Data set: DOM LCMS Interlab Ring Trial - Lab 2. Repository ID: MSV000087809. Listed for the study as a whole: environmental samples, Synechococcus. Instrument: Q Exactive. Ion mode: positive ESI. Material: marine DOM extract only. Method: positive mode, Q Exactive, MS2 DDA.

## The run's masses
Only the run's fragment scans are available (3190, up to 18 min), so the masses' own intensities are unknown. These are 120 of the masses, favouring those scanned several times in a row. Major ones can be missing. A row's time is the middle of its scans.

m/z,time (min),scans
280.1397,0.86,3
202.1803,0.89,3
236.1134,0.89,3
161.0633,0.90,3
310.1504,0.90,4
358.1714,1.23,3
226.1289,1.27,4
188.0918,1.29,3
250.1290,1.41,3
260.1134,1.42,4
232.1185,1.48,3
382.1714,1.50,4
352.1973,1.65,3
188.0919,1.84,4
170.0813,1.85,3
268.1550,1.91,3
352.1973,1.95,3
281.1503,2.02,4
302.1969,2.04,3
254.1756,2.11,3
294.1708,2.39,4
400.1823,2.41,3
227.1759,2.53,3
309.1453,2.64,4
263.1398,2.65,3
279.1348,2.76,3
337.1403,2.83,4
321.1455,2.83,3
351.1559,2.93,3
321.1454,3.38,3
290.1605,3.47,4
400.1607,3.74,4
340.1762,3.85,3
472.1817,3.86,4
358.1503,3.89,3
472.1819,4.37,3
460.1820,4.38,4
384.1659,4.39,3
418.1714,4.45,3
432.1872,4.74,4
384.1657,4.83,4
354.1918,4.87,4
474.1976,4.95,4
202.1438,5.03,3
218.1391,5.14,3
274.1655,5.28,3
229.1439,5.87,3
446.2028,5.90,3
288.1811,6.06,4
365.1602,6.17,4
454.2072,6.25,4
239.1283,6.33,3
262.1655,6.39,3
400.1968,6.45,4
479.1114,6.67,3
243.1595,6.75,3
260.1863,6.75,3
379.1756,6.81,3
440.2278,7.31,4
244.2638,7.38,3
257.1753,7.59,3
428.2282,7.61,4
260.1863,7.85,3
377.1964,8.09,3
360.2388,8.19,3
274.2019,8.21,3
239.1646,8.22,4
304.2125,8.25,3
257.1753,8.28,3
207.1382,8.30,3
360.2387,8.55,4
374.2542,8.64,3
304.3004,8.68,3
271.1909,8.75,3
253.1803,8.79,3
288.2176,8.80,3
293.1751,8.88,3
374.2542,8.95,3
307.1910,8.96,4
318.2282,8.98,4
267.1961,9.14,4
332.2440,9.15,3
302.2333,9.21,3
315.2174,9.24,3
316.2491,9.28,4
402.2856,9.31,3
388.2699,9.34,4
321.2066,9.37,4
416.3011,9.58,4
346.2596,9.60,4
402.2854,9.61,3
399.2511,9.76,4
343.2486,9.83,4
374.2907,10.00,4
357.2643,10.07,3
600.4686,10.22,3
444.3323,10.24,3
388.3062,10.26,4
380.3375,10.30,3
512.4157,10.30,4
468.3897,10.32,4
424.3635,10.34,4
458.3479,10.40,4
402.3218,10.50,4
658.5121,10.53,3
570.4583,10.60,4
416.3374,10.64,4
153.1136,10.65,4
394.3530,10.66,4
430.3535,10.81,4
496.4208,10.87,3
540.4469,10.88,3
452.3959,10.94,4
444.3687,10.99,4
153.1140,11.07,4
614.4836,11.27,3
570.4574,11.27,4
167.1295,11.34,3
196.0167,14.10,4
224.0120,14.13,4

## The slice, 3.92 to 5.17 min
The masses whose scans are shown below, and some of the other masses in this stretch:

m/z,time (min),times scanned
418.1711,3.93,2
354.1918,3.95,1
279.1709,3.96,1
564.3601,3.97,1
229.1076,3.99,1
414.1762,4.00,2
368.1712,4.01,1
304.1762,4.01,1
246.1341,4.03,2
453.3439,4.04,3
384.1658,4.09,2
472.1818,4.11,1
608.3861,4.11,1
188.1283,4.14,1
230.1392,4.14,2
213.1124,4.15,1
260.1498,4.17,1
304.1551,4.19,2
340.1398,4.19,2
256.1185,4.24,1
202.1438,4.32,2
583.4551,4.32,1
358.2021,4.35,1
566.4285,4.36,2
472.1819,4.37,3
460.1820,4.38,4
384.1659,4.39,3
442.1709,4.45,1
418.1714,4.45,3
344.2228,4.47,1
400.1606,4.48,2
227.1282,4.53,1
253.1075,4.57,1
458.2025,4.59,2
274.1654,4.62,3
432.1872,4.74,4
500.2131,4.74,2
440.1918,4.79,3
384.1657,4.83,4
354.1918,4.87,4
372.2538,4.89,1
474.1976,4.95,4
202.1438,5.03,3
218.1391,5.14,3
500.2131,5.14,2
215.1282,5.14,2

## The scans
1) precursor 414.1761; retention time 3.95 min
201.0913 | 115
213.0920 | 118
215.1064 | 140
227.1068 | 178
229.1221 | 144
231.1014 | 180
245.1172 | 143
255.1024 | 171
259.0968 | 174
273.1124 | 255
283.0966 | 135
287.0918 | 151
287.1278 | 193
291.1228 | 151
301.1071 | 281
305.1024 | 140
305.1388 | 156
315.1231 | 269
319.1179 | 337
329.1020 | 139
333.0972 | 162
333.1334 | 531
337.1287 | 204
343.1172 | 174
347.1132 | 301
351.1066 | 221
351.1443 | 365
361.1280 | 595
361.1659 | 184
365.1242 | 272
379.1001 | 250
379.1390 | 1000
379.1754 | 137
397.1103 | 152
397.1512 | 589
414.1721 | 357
C19H28NO9+; most likely C19H24O9 as [M+NH4]+. No structure assigned. Confidence 0.97.
Annotated peaks: 414.1721 = precursor | 397.1512 = C19H25O9+ | 379.1390 = C19H23O8+ | 365.1242 = C18H21O8+ | 361.1280 = C19H21O7+ | 351.1443 = C18H23O7+ | 351.1066 = C17H19O8+ | 347.1132 = C18H19O7+ | 343.1172 = C19H19O6+ | 337.1287 = C17H21O7+ | 333.1334 = C18H21O6+ | 333.0972 = C17H17O7+ | 329.1020 = C18H17O6+ | 319.1179 = C17H19O6+ | 315.1231 = C18H19O5+ | 305.1388 = C17H21O5+ | 305.1024 = C16H17O6+ | 301.1071 = C17H17O5+ | 291.1228 = C16H19O5+ | 287.1278 = C17H19O4+ | 287.0918 = C16H15O5+ | 283.0966 = C17H15O4+ | 273.1124 = C16H17O4+ | 255.1024 = C16H15O3+ | 245.1172 = C15H17O3+ | 231.1014 = C14H15O3+ | 229.1221 = C15H17O2+ | 227.1068 = C15H15O2+ | 215.1064 = C14H15O2+ | 213.0920 = C14H13O2+ | 201.0913 = C13H13O2+

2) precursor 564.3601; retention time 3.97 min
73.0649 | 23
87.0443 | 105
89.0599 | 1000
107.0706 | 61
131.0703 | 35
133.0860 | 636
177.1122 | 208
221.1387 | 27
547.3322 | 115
[M+NH4]+ of dodecaethylene glycol (C24H50O13); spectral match. OCCOCCOCCOCCOCCOCCOCCOCCOCCOCCOCCOCCO. Belongs to Organic oxygen compounds / Organooxygen compounds.
Annotated peaks: 547.3322 = C24H51O13+ | 221.1387 = C10H21O5+ (*CCOCCOCCOCCOCCO) | 177.1122 = C8H17O4+ (*CCOCCOCCOCCO) | 133.0860 = C6H13O3+ (*CCOCCOCCO) | 131.0703 = C6H11O3+ | 89.0599 = C4H9O2+ (*CCOCCO) | 87.0443 = C4H7O2+ | 73.0649 = C4H9O+

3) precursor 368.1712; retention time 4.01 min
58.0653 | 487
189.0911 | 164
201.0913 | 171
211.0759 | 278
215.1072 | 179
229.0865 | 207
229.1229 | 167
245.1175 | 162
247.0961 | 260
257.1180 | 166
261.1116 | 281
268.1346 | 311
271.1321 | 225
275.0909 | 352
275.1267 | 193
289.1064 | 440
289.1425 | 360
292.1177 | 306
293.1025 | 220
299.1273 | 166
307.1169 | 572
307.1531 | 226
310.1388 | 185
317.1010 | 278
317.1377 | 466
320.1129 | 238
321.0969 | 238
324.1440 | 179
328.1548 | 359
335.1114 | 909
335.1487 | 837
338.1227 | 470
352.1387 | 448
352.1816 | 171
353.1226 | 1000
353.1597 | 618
Best ion formula, uncertain: C18H26NO7+. Confidence 0.51.
Annotated peaks: 352.1387 = C17H22NO7+ | 338.1227 = C16H20NO7+ | 324.1440 = C16H22NO6+ | 320.1129 = C16H18NO6+ | 307.1531 = C17H23O5+ | 307.1169 = C16H19O6+ | 293.1025 = C15H17O6+ | 292.1177 = C15H18NO5+ | 289.1425 = C17H21O4+ | 289.1064 = C16H17O5+ | 275.1267 = C16H19O4+ | 275.0909 = C15H15O5+ | 271.1321 = C17H19O3+ | 268.1346 = C17H18NO2+ | 261.1116 = C15H17O4+ | 257.1180 = C16H17O3+ | 247.0961 = C14H15O4+ | 245.1175 = C15H17O3+ | 229.1229 = C15H17O2+ | 215.1072 = C14H15O2+ | 201.0913 = C13H13O2+ | 189.0911 = C12H13O2+

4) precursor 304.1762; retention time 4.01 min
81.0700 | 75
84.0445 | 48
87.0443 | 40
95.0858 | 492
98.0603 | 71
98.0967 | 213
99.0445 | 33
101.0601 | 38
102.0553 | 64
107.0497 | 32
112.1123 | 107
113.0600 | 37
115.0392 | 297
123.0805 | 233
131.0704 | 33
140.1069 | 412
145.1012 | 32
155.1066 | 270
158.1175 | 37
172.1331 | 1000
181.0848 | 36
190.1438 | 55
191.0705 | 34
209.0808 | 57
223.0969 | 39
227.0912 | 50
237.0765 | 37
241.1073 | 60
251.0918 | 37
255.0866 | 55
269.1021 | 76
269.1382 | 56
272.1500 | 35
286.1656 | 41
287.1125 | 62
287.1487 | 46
Composition C14H26NO6+; not identified further. Confidence 1.00.
Annotated peaks: 287.1487 = C14H23O6+ | 286.1656 = C14H24NO5+ | 269.1382 = C14H21O5+ | 241.1073 = C12H17O5+ | 227.0912 = C11H15O5+ | 209.0808 = C11H13O4+ | 190.1438 = C9H20NO3+ | 172.1331 = C9H18NO2+ | 155.1066 = C9H15O2+ | 140.1069 = C8H14NO+ | 115.0392 = C5H7O3+ | 112.1123 = C7H14N+ | 102.0553 = C4H8NO2+ | 98.0967 = C6H12N+ | 98.0603 = C5H8NO+ | 95.0858 = C7H11+ | 87.0443 = C4H7O2+ | 84.0445 = C4H6NO+ | 81.0700 = C6H9+

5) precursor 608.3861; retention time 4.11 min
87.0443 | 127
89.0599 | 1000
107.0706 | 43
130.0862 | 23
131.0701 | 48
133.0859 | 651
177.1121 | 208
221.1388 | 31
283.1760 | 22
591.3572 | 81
Formula C26H54O14, ion [M+NH4]+. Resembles HO-PEG13-OH (OCCOCCOCCOCCOCCOCCOCCOCCOCCOCCOCCOCCOCCO) but not peak for peak; possibly an isomer.
Annotated peaks: 221.1388 = C10H21O5+ | 177.1121 = C8H17O4+ | 133.0859 = C6H13O3+ | 89.0599 = C4H9O2+ | 87.0443 = C4H7O2+

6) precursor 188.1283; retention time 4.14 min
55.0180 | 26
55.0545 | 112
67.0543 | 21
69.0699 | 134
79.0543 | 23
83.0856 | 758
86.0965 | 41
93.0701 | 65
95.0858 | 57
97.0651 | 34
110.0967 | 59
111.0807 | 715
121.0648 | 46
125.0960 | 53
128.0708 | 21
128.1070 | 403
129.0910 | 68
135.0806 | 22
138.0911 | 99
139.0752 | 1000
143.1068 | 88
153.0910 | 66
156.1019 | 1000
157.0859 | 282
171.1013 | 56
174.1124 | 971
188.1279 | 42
C9H18NO3+; most likely C9H17NO3 as [M+H]+. No structure assigned. Confidence 0.93. Class: Fatty Acyls.
Annotated peaks: 188.1279 = precursor | 174.1124 = C8H16NO3+ | 171.1013 = C9H15O3+ | 157.0859 = C8H13O3+ | 156.1019 = C8H14NO2+ | 153.0910 = C9H13O2+ | 143.1068 = C8H15O2+ | 139.0752 = C8H11O2+ | 138.0911 = C8H12NO+ | 129.0910 = C7H13O2+ | 128.1070 = C7H14NO+ | 125.0960 = C8H13O+ | 121.0648 = C8H9O+ | 111.0807 = C7H11O+ | 110.0967 = C7H12N+ | 95.0858 = C7H11+ | 93.0701 = C7H9+ | 86.0965 = C5H12N+ | 83.0856 = C6H11+ | 69.0699 = C5H9+ | 55.0545 = C4H7+
Structure candidates for C9H17NO3 [M+H]+, most likely first: methyl 8-amino-8-oxooctanoate, COC(=O)CCCCCCC(N)=O, p=0.35 | 9-amino-9-oxononanoic acid, NC(=O)CCCCCCCC(=O)O, p=0.04 | something else, p=0.61

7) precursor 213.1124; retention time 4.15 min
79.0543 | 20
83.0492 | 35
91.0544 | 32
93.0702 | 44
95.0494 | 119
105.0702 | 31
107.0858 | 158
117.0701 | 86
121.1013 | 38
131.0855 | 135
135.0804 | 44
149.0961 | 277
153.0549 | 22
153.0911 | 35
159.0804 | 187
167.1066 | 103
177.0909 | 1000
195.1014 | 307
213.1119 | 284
Composition C11H17O4+; not identified further. Confidence 1.00.
Annotated peaks: 213.1119 = precursor | 195.1014 = C11H15O3+ | 177.0909 = C11H13O2+ | 167.1066 = C10H15O2+ | 159.0804 = C11H11O+ | 149.0961 = C10H13O+ | 135.0804 = C9H11O+ | 131.0855 = C10H11+ | 117.0701 = C9H9+ | 107.0858 = C8H11+ | 95.0494 = C6H7O+ | 93.0702 = C7H9+

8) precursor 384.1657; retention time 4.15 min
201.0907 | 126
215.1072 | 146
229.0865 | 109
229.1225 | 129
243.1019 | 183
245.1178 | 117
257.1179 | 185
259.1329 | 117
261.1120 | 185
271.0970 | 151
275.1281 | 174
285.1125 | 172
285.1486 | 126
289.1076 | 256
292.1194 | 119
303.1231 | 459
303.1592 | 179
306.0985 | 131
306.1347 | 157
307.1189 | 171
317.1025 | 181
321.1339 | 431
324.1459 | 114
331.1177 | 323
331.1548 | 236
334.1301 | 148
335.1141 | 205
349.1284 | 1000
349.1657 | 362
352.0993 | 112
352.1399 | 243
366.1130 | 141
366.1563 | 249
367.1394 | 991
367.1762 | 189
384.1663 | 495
Composition C18H26NO8+; not identified further. Confidence 1.00.
Annotated peaks: 384.1663 = precursor | 367.1394 = C18H23O8+ | 366.1563 = C18H24NO7+ | 352.1399 = C17H22NO7+ | 349.1284 = C18H21O7+ | 335.1141 = C17H19O7+ | 334.1301 = C17H20NO6+ | 331.1177 = C18H19O6+ | 324.1459 = C16H22NO6+ | 321.1339 = C17H21O6+ | 317.1025 = C17H17O6+ | 307.1189 = C16H19O6+ | 306.1347 = C16H20NO5+ | 306.0985 = C15H16NO6+ | 303.1231 = C17H19O5+ | 292.1194 = C15H18NO5+ | 289.1076 = C16H17O5+ | 285.1125 = C17H17O4+ | 275.1281 = C16H19O4+ | 271.0970 = C16H15O4+ | 261.1120 = C15H17O4+ | 259.1329 = C16H19O3+ | 257.1179 = C16H17O3+ | 245.1178 = C15H17O3+ | 243.1019 = C15H15O3+ | 229.1225 = C15H17O2+ | 215.1072 = C14H15O2+ | 201.0907 = C13H13O2+

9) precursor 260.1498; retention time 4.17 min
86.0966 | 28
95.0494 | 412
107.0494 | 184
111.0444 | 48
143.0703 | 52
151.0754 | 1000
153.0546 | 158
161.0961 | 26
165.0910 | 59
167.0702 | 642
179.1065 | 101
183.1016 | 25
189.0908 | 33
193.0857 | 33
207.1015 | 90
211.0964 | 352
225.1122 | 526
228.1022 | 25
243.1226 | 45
Composition C12H22NO5+; not identified further. Confidence 1.00.
Annotated peaks: 243.1226 = C12H19O5+ | 225.1122 = C12H17O4+ | 211.0964 = C11H15O4+ | 207.1015 = C12H15O3+ | 179.1065 = C11H15O2+ | 167.0702 = C9H11O3+ | 165.0910 = C10H13O2+ | 151.0754 = C9H11O2+ | 143.0703 = C7H11O3+ | 111.0444 = C6H7O2+ | 107.0494 = C7H7O+ | 95.0494 = C6H7O+

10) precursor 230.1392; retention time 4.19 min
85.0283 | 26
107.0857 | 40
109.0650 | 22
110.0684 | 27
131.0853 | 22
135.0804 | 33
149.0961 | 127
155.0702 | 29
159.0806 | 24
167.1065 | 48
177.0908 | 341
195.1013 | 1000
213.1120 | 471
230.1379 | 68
C11H20NO4+; most likely C11H16O4 as [M+NH4]+. No structure assigned. Confidence 0.98.
Annotated peaks: 230.1379 = precursor | 213.1120 = C11H17O4+ | 195.1013 = C11H15O3+ | 177.0908 = C11H13O2+ | 167.1065 = C10H15O2+ | 149.0961 = C10H13O+

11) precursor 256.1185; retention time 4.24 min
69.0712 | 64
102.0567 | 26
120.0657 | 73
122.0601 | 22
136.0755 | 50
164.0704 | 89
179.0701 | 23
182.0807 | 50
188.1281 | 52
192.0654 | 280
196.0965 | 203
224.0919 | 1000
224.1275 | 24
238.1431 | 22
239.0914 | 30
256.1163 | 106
Probably not a sample metabolite as such: calcium adduct ion, CaC9H23NO3Na+. Confidence 0.58.

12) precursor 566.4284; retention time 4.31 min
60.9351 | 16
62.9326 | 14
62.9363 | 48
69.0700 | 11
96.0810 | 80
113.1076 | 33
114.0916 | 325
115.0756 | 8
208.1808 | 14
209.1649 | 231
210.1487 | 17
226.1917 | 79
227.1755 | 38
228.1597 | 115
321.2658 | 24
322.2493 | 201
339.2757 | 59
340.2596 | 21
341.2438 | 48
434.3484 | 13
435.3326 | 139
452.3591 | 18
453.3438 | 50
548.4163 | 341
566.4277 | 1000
[M+H]+ of C30H55N5O5; best candidate, uncertain: O=C1CCCCCNC(=O)CCCCCNC(=O)CCCCCNC(=O)CCCCCNC(=O)CCCCCN1. Confidence 0.58.
Annotated peaks: 566.4277 = precursor | 548.4163 = C30H54N5O4+ | 453.3438 = C24H45N4O4+ | 452.3591 = C24H46N5O3+ | 435.3326 = C24H43N4O3+ | 341.2438 = C18H33N2O4+ | 340.2596 = C18H34N3O3+ | 339.2757 = C18H35N4O2+ | 322.2493 = C18H32N3O2+ | 321.2658 = C18H33N4O+ | 228.1597 = C12H22NO3+ | 227.1755 = C12H23N2O2+ | 226.1917 = C12H24N3O+ | 210.1487 = C12H20NO2+ | 209.1649 = C12H21N2O+ | 208.1808 = C12H22N3+ | 114.0916 = C6H12NO+ | 113.1076 = C6H13N2+ | 96.0810 = C6H10N+
Structure candidates for C30H55N5O5 [M+H]+, most likely first: O=C1CCCCCNC(=O)CCCCCNC(=O)CCCCCNC(=O)CCCCCNC(=O)CCCCCN1, p=0.58 | something else, p=0.42

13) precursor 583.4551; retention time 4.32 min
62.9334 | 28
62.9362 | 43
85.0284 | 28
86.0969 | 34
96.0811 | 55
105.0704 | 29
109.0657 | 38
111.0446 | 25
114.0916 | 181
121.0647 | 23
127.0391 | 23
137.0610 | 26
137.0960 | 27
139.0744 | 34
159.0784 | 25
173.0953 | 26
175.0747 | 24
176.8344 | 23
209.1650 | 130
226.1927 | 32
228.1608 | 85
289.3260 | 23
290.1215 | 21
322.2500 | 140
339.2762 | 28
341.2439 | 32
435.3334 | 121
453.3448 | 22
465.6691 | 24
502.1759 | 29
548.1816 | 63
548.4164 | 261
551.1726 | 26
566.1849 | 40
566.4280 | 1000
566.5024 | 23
Comes out with scan 12, and together they fit one molecule, C30H55N5O5, as [M+H]+ there and [M+NH4]+ here. The ion is then C30H59N6O5+.
Annotated peaks: 566.4280 = C30H56N5O5+ | 548.4164 = C30H54N5O4+ | 435.3334 = C24H43N4O3+ | 322.2500 = C18H32N3O2+ | 228.1608 = C12H22NO3+ | 209.1650 = C12H21N2O+ | 114.0916 = C6H12NO+ | 96.0811 = C6H10N+
Structure candidates for C30H55N5O5 [M+NH4]+, most likely first: O=C1CCCCCNC(=O)CCCCCNC(=O)CCCCCNC(=O)CCCCCNC(=O)CCCCCN1, p=0.49 | something else, p=0.51

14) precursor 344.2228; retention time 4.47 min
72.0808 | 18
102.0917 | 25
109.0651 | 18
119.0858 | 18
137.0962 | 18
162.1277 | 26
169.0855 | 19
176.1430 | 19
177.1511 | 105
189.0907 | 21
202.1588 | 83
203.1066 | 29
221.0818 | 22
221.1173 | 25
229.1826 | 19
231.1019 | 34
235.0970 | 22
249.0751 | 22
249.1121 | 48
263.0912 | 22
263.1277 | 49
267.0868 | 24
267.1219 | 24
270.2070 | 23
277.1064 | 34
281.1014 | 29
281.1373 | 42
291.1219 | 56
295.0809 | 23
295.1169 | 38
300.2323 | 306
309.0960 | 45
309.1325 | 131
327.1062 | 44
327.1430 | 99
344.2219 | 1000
Composition C21H30NO3+; not identified further. A better scan would help confirm this.

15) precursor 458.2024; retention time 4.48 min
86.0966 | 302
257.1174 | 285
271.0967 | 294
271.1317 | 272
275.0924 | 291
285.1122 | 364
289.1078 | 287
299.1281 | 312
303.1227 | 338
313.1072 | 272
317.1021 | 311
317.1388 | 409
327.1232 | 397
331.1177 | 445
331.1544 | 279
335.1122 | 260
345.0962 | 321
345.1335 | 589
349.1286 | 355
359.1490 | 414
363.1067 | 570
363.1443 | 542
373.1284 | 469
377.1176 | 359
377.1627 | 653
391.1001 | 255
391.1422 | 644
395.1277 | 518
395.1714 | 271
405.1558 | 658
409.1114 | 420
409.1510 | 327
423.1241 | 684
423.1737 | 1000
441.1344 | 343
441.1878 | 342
Composition C21H32NO10+; not identified further.

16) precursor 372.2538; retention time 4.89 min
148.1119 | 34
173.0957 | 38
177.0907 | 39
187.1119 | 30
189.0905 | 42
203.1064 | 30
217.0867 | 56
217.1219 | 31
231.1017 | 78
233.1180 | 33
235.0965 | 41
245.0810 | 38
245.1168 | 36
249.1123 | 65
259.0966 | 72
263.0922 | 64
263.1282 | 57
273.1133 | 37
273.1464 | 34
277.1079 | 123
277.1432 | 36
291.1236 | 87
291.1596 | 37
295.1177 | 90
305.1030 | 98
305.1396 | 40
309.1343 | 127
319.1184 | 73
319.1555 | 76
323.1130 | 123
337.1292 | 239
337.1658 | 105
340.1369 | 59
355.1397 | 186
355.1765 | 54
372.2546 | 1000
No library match. No formula scored well. Fragments with one fitting formula: 148.1119 C10H14N+.

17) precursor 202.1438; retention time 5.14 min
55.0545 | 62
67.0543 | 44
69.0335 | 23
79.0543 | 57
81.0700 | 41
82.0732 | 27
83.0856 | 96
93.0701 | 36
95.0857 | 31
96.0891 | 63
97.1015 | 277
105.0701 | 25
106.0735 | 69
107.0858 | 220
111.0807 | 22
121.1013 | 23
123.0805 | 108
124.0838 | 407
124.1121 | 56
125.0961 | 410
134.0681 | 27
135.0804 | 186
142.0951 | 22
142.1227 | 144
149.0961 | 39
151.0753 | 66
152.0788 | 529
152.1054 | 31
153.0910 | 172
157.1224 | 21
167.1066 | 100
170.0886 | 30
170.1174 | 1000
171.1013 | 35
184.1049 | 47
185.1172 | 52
C10H20NO3+; most likely C10H19NO3 as [M+H]+. No structure assigned. Confidence 0.75.
Annotated peaks: 185.1172 = C10H17O3+ | 170.1174 = C9H16NO2+ | 167.1066 = C10H15O2+ | 153.0910 = C9H13O2+ | 142.1227 = C8H16NO+ | 135.0804 = C9H11O+ | 125.0961 = C8H13O+ | 124.1121 = C8H14N+ | 107.0858 = C8H11+ | 97.1015 = C7H13+ | 83.0856 = C6H11+ | 81.0700 = C6H9+ | 79.0543 = C6H7+ | 67.0543 = C5H7+ | 55.0545 = C4H7+
Structure candidates for C10H19NO3 [M+H]+, most likely first: methyl 9-amino-9-oxononanoate, COC(=O)CCCCCCCC(N)=O, p=0.27 | something else, p=0.73

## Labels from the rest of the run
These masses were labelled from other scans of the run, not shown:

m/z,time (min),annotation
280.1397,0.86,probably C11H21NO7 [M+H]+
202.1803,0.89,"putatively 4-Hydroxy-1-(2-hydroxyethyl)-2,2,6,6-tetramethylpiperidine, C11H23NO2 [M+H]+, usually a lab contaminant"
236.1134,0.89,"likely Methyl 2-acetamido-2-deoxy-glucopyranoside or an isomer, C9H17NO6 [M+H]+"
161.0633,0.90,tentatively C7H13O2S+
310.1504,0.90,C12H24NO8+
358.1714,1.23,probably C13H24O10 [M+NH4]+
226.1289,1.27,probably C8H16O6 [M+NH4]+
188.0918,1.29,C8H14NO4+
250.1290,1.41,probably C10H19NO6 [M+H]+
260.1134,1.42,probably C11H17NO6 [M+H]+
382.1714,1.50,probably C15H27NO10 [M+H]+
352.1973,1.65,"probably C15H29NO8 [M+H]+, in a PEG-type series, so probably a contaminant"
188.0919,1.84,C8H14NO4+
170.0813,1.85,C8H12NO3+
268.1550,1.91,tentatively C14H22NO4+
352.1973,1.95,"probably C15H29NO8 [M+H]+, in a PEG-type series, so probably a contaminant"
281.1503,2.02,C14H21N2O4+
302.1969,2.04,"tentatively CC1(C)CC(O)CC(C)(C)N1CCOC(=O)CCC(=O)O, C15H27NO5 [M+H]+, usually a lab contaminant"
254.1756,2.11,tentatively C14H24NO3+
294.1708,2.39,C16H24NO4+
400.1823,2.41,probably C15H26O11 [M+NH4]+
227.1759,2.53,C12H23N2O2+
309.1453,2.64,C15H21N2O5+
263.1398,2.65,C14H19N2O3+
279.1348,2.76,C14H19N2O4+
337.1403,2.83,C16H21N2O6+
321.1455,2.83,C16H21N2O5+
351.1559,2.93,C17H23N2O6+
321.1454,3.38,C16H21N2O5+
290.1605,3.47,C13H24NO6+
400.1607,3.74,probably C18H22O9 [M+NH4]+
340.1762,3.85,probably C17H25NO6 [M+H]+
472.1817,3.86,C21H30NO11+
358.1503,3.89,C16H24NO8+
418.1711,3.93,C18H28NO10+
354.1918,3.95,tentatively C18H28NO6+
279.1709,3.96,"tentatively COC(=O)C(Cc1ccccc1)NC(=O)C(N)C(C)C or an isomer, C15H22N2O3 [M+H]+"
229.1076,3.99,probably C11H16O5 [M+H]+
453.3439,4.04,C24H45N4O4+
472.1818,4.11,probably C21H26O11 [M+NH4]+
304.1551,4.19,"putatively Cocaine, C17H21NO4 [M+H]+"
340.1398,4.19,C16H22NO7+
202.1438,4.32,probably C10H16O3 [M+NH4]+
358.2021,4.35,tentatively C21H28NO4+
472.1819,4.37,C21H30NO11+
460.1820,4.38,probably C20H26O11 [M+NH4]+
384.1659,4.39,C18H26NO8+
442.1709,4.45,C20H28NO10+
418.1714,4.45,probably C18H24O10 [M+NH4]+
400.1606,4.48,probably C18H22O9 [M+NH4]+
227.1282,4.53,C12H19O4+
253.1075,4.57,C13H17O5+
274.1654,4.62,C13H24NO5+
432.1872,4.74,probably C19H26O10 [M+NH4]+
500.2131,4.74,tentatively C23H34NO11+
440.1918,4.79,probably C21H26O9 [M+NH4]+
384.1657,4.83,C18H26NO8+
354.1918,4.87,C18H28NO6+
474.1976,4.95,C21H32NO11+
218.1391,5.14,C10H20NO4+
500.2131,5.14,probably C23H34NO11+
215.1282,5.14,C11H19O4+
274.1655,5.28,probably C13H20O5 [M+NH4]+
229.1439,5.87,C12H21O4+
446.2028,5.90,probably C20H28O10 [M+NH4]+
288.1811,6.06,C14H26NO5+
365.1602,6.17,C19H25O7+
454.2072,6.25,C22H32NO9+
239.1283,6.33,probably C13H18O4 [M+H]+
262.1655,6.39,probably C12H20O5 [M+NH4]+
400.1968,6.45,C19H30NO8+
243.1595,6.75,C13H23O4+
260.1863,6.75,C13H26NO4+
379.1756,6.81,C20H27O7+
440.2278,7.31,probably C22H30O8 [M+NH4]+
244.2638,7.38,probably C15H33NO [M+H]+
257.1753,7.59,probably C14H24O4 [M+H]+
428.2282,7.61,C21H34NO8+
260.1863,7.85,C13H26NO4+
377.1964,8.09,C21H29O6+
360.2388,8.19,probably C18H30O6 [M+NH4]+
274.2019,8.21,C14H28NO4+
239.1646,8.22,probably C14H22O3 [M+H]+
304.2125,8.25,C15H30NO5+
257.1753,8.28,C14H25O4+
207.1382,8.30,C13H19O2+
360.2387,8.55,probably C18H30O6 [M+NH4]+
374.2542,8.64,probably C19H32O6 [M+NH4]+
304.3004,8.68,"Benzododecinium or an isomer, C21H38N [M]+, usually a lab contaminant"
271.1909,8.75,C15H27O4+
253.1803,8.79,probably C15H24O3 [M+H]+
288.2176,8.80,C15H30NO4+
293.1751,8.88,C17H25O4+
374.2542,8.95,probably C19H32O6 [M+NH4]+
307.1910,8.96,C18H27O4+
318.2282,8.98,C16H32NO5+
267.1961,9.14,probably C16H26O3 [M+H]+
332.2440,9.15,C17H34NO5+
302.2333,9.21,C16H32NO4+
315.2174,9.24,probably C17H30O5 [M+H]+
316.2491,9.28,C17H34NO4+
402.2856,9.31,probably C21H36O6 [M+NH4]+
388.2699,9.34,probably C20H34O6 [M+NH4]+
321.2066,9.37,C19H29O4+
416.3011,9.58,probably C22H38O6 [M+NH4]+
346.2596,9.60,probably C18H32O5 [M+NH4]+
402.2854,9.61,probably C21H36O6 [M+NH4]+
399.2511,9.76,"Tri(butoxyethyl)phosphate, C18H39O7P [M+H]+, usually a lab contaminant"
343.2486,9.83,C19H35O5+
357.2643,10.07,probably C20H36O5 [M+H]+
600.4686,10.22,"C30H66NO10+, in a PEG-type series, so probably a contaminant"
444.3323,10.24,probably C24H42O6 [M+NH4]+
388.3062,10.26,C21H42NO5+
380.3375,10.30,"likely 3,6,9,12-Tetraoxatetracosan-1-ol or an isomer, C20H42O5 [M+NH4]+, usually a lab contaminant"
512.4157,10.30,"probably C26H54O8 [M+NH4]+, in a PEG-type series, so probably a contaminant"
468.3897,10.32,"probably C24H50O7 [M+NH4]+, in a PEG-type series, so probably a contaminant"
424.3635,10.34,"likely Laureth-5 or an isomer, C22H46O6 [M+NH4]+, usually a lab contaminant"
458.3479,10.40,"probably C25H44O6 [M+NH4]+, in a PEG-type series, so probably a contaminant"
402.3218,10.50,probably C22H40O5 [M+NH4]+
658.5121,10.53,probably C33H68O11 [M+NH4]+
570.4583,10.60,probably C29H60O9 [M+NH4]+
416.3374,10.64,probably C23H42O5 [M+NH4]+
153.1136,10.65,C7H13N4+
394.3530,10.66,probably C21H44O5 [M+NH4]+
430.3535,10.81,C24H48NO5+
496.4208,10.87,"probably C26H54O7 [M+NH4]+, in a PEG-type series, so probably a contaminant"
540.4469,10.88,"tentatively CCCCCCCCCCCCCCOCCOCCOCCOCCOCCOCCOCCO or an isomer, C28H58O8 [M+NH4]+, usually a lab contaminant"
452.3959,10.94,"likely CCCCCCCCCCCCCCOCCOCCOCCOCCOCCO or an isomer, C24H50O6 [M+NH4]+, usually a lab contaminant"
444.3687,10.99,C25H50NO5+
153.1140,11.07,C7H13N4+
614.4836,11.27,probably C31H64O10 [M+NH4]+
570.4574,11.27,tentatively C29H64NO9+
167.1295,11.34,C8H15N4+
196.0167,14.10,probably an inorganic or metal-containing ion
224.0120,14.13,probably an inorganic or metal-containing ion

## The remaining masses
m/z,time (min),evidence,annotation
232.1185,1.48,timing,probably [M+H-H2O]+ of the molecule that gives 250.1290 (C10H19NO6)
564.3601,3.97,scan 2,"putatively dodecaethylene glycol, C24H50O13 [M+NH4]+, usually a lab contaminant"
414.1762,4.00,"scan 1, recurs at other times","probably C19H24O9 [M+NH4]+ (perhaps background, or a peak's tail)"
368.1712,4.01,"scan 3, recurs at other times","tentatively C18H26NO7+ (perhaps background, or a peak's tail)"
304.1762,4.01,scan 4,C14H26NO6+
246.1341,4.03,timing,probably [M+NH4]+ of the molecule that gives 229.1076 (C11H16O5)
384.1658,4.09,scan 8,C18H26NO8+
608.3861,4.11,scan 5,"tentatively HO-PEG13-OH or an isomer, C26H54O14 [M+NH4]+, usually a lab contaminant"
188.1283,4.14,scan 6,probably C9H17NO3 [M+H]+
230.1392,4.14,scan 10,probably C11H16O4 [M+NH4]+
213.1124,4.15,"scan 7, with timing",probably [M+H]+ of the molecule that gives 230.1392 (C11H16O4)
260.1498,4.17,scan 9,C12H22NO5+
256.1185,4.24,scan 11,probably a calcium adduct ion
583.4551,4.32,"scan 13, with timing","probably [M+NH4]+ of the molecule that gives 566.4285 (C30H55N5O5), usually a lab contaminant"
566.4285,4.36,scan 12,"tentatively O=C1CCCCCNC(=O)CCCCCNC(=O)CCCCCNC(=O)CCCCCNC(=O)CCCCCN1, C30H55N5O5 [M+H]+, usually a lab contaminant"
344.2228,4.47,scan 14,probably C21H30NO3+
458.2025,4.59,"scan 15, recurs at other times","probably C21H32NO10+ (perhaps background, or a peak's tail)"
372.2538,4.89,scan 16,unlabelled
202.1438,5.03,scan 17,probably C10H19NO3 [M+H]+
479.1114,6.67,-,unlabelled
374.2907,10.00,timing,probably [M+NH4]+ of the molecule that gives 357.2643 (C20H36O5)

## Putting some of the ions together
- At 1.41 min, 2 masses probably come from one molecule, C10H19NO6: 250.1290 [M+H]+ and 232.1185 [M+H-H2O]+.
- At 3.99 min, 2 masses probably come from one molecule, C11H16O5: 229.1076 [M+H]+ and 246.1341 [M+NH4]+.
- At 4.14 min, 2 masses probably come from one molecule, C11H16O4: 230.1392 [M+NH4]+ and 213.1124 [M+H]+.
- At 4.36 min, 2 masses probably come from one molecule, tentatively O=C1CCCCCNC(=O)CCCCCNC(=O)CCCCCNC(=O)CCCCCNC(=O)CCCCCN1 (C30H55N5O5), usually a lab contaminant: 566.4285 [M+H]+ and 583.4551 [M+NH4]+.
- At 10.07 min, 2 masses probably come from one molecule, C20H36O5: 357.2643 [M+H]+ and 374.2907 [M+NH4]+.